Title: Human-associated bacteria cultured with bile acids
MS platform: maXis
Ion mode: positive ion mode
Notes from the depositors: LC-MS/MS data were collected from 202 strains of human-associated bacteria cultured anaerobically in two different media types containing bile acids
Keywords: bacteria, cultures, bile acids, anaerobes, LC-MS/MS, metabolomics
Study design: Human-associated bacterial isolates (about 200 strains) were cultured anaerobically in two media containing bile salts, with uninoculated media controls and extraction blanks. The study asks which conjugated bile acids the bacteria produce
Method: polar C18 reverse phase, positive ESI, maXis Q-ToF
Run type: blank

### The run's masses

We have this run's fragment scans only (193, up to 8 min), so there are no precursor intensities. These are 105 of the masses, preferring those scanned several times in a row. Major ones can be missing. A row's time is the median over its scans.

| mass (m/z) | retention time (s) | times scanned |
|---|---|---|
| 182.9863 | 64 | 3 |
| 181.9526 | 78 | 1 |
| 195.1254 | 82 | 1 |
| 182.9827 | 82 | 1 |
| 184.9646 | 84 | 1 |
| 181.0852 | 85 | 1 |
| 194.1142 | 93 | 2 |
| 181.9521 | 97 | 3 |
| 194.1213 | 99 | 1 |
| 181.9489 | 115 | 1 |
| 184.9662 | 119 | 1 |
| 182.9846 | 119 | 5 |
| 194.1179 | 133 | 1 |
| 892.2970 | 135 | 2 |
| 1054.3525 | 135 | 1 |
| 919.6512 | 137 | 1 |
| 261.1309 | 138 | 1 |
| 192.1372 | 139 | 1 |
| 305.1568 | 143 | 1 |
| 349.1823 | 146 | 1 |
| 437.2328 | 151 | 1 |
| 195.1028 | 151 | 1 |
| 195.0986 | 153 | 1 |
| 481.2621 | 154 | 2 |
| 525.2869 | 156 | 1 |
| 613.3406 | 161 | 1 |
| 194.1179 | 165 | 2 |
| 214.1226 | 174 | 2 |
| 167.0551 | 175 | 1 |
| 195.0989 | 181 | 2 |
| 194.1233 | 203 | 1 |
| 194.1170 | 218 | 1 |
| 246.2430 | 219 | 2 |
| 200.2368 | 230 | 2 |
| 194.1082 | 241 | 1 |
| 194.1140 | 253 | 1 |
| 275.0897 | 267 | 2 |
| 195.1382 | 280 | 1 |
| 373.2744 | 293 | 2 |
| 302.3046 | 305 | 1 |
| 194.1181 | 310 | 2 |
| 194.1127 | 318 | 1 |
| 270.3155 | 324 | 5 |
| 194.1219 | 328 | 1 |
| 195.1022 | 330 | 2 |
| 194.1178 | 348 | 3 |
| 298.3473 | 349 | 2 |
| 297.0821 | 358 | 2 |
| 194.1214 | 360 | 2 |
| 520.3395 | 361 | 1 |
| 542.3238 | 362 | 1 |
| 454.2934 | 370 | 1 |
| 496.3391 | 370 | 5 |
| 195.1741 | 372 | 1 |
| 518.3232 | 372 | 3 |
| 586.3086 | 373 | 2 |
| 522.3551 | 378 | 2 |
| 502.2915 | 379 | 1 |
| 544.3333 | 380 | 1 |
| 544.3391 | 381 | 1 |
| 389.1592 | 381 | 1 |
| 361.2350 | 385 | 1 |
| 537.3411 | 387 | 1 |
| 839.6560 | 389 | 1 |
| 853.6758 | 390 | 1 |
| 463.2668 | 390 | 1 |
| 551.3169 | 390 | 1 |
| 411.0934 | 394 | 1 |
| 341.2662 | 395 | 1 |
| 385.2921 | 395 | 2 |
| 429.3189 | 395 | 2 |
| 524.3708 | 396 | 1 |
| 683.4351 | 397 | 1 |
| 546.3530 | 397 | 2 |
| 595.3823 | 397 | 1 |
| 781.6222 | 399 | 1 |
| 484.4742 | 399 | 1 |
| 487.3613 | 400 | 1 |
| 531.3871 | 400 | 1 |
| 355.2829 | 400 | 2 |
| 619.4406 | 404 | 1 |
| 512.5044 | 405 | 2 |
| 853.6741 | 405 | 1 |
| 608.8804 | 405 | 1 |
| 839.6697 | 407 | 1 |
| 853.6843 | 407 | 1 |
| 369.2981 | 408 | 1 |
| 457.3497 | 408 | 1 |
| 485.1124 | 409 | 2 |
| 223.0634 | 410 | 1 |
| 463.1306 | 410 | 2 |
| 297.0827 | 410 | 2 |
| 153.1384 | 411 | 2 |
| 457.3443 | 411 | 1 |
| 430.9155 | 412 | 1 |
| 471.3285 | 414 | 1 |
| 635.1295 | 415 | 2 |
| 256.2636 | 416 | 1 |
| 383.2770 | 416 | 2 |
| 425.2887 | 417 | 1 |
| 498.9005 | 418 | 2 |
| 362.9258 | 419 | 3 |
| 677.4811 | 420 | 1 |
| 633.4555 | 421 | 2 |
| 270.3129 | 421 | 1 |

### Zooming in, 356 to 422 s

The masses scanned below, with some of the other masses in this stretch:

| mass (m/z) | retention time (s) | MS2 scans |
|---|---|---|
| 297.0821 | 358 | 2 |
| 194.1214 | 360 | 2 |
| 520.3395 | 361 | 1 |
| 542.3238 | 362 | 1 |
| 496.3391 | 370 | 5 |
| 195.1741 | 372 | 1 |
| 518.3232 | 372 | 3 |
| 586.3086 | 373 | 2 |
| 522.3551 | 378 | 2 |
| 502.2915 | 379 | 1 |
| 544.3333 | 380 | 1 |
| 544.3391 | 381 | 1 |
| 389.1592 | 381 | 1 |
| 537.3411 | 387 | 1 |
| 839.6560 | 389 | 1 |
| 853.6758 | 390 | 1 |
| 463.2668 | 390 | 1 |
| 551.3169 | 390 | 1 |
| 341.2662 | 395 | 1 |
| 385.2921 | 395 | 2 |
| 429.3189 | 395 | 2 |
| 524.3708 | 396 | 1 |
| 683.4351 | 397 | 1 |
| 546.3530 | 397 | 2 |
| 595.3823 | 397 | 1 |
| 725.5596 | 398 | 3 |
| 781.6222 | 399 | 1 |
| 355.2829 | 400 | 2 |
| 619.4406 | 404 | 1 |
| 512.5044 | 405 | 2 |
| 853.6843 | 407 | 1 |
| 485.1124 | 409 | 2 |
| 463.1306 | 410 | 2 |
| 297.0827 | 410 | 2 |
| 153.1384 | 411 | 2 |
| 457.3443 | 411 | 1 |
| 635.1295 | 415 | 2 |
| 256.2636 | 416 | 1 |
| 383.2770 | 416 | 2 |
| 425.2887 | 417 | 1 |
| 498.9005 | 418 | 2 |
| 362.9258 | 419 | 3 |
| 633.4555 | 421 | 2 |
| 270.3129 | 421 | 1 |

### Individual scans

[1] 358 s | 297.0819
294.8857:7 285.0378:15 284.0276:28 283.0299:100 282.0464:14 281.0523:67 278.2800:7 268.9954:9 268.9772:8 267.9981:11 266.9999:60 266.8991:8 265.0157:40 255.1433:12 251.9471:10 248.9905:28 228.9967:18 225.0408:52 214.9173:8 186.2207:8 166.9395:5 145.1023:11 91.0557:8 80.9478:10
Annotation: Reads as siloxane background ion. A better scan would help confirm this. Confidence 0.93.

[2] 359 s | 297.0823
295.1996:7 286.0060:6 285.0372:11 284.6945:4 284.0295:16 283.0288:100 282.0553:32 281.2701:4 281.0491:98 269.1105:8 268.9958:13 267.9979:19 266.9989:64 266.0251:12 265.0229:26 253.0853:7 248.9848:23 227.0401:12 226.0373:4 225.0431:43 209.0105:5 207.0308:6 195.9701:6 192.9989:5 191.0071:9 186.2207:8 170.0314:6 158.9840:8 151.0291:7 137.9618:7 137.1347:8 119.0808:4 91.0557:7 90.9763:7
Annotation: Reads as siloxane background ion. A better scan would help confirm this. Confidence 0.93.

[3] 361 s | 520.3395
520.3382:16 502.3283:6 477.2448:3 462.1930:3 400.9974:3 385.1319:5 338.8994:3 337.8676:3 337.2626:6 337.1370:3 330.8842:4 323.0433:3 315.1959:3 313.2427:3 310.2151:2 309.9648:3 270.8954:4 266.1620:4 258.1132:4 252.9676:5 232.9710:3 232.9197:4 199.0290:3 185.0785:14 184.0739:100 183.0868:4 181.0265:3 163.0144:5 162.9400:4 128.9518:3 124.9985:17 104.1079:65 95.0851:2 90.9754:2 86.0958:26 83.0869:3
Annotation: LPC 18:2, C26H50NO7P, [M+H]+; lysophosphatidylcholine by its class-specific fragments.
Fragment ions: m/z 86.0958 C5H12N+; m/z 104.1079 C5H14NO+; m/z 184.0739 C5H15NO4P+; m/z 502.3283 C26H49NO6P+ (loss of H2O); m/z 520.3382 precursor

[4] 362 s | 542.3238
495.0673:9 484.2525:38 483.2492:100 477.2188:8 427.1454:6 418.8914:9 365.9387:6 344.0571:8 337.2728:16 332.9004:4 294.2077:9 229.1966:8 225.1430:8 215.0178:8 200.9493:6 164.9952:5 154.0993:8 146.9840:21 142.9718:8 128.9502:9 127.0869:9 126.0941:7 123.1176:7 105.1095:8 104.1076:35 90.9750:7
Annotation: Elutes with scan 3, and together they fit one molecule, C26H50NO7P, as [M+H]+ there and [M+Na]+ here. Tentatively the lipid LPC 18:2 (C26H50NO7P, [M+Na]+). A better scan would help confirm this. Confidence 0.54.
Fragment ions: m/z 104.1076 C5H14NO+; m/z 123.1176 C9H15+; m/z 146.9840 C4H4O4P+; m/z 483.2492 C23H41NaO7P+ (loss of C3H9N)

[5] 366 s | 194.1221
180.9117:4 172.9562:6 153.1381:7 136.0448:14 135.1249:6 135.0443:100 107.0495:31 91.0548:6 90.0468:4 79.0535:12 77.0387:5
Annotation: No annotation.

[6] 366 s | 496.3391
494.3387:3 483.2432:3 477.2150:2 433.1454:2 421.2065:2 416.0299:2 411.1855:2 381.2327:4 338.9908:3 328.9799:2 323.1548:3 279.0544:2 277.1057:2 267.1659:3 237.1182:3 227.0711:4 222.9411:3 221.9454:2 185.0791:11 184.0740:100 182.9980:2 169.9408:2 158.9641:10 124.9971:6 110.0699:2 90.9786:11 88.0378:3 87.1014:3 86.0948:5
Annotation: Ion formula C24H51NO7P+; adduct and structure open. A better scan would help confirm this. Confidence 0.97.
Fragment ions: m/z 184.0740 C5H15NO4P+

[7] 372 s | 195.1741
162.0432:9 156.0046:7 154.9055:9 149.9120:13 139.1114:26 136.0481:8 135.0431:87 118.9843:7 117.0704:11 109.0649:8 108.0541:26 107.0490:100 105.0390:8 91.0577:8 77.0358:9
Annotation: C13H23O+; most likely C13H22O as [M+H]+. No structure assigned.

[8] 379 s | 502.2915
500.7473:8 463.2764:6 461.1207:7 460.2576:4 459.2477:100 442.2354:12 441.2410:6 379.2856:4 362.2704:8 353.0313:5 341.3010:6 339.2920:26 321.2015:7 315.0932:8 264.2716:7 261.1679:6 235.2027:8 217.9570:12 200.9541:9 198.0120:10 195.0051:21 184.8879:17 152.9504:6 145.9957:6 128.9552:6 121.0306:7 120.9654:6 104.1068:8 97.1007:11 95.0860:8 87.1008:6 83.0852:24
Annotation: Tentatively the lipid LPE 18:1 (C23H46NO7P, [M+Na]+). Confidence 0.66.
Fragment ions: m/z 83.0852 C6H11+; m/z 95.0860 C7H11+; m/z 97.1007 C7H13+; m/z 104.1068 C5H14NO+; m/z 235.2027 C14H28NaO+; m/z 362.2704 C22H36NO3+; m/z 442.2354 C20H38NNaO6P+ (loss of C3H8O); m/z 459.2477 C21H41NaO7P+ (loss of C2H5N)

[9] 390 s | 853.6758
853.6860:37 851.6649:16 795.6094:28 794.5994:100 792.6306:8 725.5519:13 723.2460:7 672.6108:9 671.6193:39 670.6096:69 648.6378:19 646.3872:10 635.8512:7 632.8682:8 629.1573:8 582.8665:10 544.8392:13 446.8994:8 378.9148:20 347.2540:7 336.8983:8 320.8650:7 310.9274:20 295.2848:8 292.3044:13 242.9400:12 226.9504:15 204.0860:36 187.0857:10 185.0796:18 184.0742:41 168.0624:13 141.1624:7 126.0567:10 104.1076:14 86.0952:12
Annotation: Tentatively the lipid SM 42:1;O3 (C47H95N2O7P, [M+Na]+). Confidence 0.59.
Fragment ions: m/z 104.1076 C5H14NO+; m/z 168.0624 C6H11NNaO3+; m/z 794.5994 C44H86NNaO7P+ (loss of C3H9N); m/z 853.6860 precursor

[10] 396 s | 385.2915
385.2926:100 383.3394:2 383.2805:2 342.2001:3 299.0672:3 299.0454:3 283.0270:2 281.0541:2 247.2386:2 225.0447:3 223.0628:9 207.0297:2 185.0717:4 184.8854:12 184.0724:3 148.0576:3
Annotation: Reads as siloxane background ion. A better scan would help confirm this. Confidence 0.93.

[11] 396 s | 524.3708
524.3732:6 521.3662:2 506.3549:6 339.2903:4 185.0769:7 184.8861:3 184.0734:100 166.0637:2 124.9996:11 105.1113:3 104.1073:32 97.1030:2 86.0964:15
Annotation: Fragments are those of a lysophosphatidylcholine. Mass fits LPC 18:0, C26H54NO7P, as [M+H]+.
Fragment ions: m/z 86.0964 C5H12N+; m/z 104.1073 C5H14NO+; m/z 124.9996 C2H6O4P+; m/z 184.0734 C5H15NO4P+; m/z 524.3732 precursor

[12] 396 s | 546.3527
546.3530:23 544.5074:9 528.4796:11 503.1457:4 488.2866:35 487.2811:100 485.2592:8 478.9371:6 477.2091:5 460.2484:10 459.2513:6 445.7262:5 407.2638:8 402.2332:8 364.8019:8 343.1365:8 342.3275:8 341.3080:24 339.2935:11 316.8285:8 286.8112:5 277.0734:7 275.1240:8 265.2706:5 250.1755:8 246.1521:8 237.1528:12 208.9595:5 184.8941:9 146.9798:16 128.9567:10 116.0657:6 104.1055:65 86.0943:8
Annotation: Elutes with scan 11, and together they fit one molecule, C26H54NO7P, as [M+H]+ there and [M+Na]+ here. Tentatively the lipid LPC 18:0 (C26H54NO7P, [M+Na]+). Confidence 0.58.
Fragment ions: m/z 339.2935 C24H37N+•; m/z 341.3080 C24H39N+•; m/z 487.2811 C23H45NaO7P+ (loss of C3H9N); m/z 546.3530 precursor

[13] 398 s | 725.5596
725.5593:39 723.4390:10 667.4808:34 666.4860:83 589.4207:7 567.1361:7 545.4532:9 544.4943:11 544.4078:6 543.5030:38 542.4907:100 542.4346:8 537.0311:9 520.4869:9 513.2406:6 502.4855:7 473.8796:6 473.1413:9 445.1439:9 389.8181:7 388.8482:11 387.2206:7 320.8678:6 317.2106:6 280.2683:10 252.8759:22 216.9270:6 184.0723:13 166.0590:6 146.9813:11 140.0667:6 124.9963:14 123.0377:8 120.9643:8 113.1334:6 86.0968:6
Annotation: Tentative composition C41H78N2O6P+.

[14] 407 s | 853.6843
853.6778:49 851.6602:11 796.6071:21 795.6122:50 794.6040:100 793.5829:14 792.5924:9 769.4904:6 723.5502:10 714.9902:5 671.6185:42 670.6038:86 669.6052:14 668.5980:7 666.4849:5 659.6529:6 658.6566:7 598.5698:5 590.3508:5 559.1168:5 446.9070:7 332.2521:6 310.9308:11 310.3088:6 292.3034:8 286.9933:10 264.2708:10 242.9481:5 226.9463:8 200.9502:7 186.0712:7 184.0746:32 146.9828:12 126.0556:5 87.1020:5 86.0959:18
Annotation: Tentative composition C49H94N2O7P+.
Fragment ions: m/z 86.0959 C5H12N+; m/z 126.0556 C6H8NO2+; m/z 310.3088 C20H40NO+; m/z 666.4849 C38H69NO6P+; m/z 668.5980 C44H78NO3+; m/z 794.6040 C46H85NO7P+ (loss of C3H9N); m/z 795.6122 C46H86NO7P+•; m/z 853.6778 precursor

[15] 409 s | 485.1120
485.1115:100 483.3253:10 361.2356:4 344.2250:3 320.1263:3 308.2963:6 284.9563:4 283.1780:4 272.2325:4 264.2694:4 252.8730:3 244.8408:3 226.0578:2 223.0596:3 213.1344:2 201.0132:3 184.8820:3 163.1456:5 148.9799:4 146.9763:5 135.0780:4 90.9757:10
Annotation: Tentative composition C23H21F3N2NaO3S+. Another ion of the same compound would help confirm this.

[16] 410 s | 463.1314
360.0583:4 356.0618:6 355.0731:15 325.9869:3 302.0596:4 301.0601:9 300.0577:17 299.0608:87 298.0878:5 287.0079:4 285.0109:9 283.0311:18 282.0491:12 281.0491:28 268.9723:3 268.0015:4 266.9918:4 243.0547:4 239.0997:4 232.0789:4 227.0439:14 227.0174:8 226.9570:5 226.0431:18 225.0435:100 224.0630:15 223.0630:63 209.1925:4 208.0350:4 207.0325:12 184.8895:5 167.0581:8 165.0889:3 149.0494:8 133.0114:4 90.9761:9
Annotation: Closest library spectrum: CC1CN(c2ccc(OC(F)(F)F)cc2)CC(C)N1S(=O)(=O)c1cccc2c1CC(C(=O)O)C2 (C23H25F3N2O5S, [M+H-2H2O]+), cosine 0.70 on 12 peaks; too weak to name it.

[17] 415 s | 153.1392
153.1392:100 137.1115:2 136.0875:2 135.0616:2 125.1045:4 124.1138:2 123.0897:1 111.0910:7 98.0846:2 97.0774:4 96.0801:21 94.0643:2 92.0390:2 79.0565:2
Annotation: Ion formula C9H17N2+; adduct and structure open. A better scan would help confirm this. Confidence 0.96.
Fragment ions: m/z 94.0643 C6H8N+ (loss of C3H9N); m/z 96.0801 C6H10N+ (loss of C3H7N); m/z 111.0910 C6H11N2+ (loss of C3H6); m/z 153.1392 precursor

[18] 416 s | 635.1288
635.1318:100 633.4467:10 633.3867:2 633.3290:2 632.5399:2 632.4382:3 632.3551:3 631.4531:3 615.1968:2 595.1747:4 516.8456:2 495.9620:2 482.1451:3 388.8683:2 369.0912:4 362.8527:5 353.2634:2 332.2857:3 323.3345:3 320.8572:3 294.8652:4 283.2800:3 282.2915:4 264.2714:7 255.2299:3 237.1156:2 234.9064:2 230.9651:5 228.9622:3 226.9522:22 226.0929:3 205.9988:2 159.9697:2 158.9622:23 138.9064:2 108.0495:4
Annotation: Reads as inorganic or metal-containing ion. A better scan would help confirm this. Confidence 0.78.

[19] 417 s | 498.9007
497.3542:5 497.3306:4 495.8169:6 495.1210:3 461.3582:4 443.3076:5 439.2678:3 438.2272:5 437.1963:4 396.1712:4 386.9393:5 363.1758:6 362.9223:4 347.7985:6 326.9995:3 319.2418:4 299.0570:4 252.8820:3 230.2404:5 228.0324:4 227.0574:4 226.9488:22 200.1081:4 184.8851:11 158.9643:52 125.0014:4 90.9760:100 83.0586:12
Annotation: Reads as salt cluster ion. Confidence 0.80.

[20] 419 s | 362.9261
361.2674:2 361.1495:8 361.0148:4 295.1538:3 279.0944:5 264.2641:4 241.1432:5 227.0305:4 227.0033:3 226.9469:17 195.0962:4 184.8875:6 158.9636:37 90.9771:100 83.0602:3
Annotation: Reads as salt cluster ion. Confidence 0.80.

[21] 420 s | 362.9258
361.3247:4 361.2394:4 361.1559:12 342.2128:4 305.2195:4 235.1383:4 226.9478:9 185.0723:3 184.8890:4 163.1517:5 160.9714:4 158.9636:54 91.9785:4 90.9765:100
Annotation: Reads as salt cluster ion. Confidence 0.80.

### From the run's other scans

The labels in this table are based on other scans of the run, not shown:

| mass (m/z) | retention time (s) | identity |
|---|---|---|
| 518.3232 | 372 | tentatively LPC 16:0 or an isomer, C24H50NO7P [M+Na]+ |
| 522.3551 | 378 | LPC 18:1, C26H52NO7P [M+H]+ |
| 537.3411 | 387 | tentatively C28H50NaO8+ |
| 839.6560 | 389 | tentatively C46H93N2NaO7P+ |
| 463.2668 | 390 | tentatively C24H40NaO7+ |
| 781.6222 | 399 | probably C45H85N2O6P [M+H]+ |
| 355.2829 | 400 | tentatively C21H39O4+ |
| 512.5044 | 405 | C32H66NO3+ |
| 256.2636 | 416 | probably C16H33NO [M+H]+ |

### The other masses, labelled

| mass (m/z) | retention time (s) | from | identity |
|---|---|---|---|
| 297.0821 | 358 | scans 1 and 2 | probably a siloxane background ion |
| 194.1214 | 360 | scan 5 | not assigned |
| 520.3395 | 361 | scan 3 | LPC 18:2, C26H50NO7P [M+H]+ |
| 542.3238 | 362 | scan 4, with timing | probably [M+Na]+ of the molecule that gives 520.3395 (LPC 18:2) |
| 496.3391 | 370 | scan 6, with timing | probably [M+H]+ of the molecule that gives 518.3232 (tentatively LPC 16:0 or an isomer) |
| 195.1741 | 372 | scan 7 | probably C13H22O [M+H]+ |
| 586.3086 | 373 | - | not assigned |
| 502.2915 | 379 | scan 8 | tentatively LPE 18:1, C23H46NO7P [M+Na]+ |
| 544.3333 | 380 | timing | probably [M+Na]+ of the molecule that gives 522.3551 (LPC 18:1) |
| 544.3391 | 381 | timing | probably [M+Na]+ of the molecule that gives 522.3551 (LPC 18:1) |
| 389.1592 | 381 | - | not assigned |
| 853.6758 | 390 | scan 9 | tentatively SM 42:1;O3, C47H95N2O7P [M+Na]+ |
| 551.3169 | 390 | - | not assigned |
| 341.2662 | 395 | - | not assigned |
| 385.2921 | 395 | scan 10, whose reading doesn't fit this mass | not assigned |
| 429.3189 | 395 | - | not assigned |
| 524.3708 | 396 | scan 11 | LPC 18:0, C26H54NO7P [M+H]+ |
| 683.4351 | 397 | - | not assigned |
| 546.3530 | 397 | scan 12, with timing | probably [M+Na]+ of the molecule that gives 524.3708 (LPC 18:0) |
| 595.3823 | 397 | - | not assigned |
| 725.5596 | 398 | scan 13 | tentatively C41H78N2O6P+ |
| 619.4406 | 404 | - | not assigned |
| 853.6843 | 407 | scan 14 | tentatively C49H94N2O7P+ |
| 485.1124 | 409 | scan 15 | tentatively C23H21F3N2NaO3S+ |
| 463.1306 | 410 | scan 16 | not assigned |
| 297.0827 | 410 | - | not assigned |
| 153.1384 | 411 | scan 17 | probably C9H17N2+ |
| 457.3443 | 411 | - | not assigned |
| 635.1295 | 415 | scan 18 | probably an inorganic or metal-containing ion |
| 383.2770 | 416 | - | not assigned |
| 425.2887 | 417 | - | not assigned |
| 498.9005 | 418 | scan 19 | probably a salt cluster ion |
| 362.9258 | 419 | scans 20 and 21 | probably a salt cluster ion |
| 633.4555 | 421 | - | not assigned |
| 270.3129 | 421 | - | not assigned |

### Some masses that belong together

- At 361 s, 2 masses probably come from one molecule, LPC 18:2 (C26H50NO7P): 520.3395 [M+H]+ and 542.3238 [M+Na]+.
- At 372 s, 2 masses probably come from one molecule, tentatively LPC 16:0 or an isomer (C24H50NO7P): 518.3232 [M+Na]+ and 496.3391 [M+H]+.
- At 378 s, 3 masses probably come from one molecule, LPC 18:1 (C26H52NO7P): 522.3551 [M+H]+, 544.3333 [M+Na]+ and 544.3391 [M+Na]+.
- At 396 s, 2 masses probably come from one molecule, LPC 18:0 (C26H54NO7P): 524.3708 [M+H]+ and 546.3530 [M+Na]+.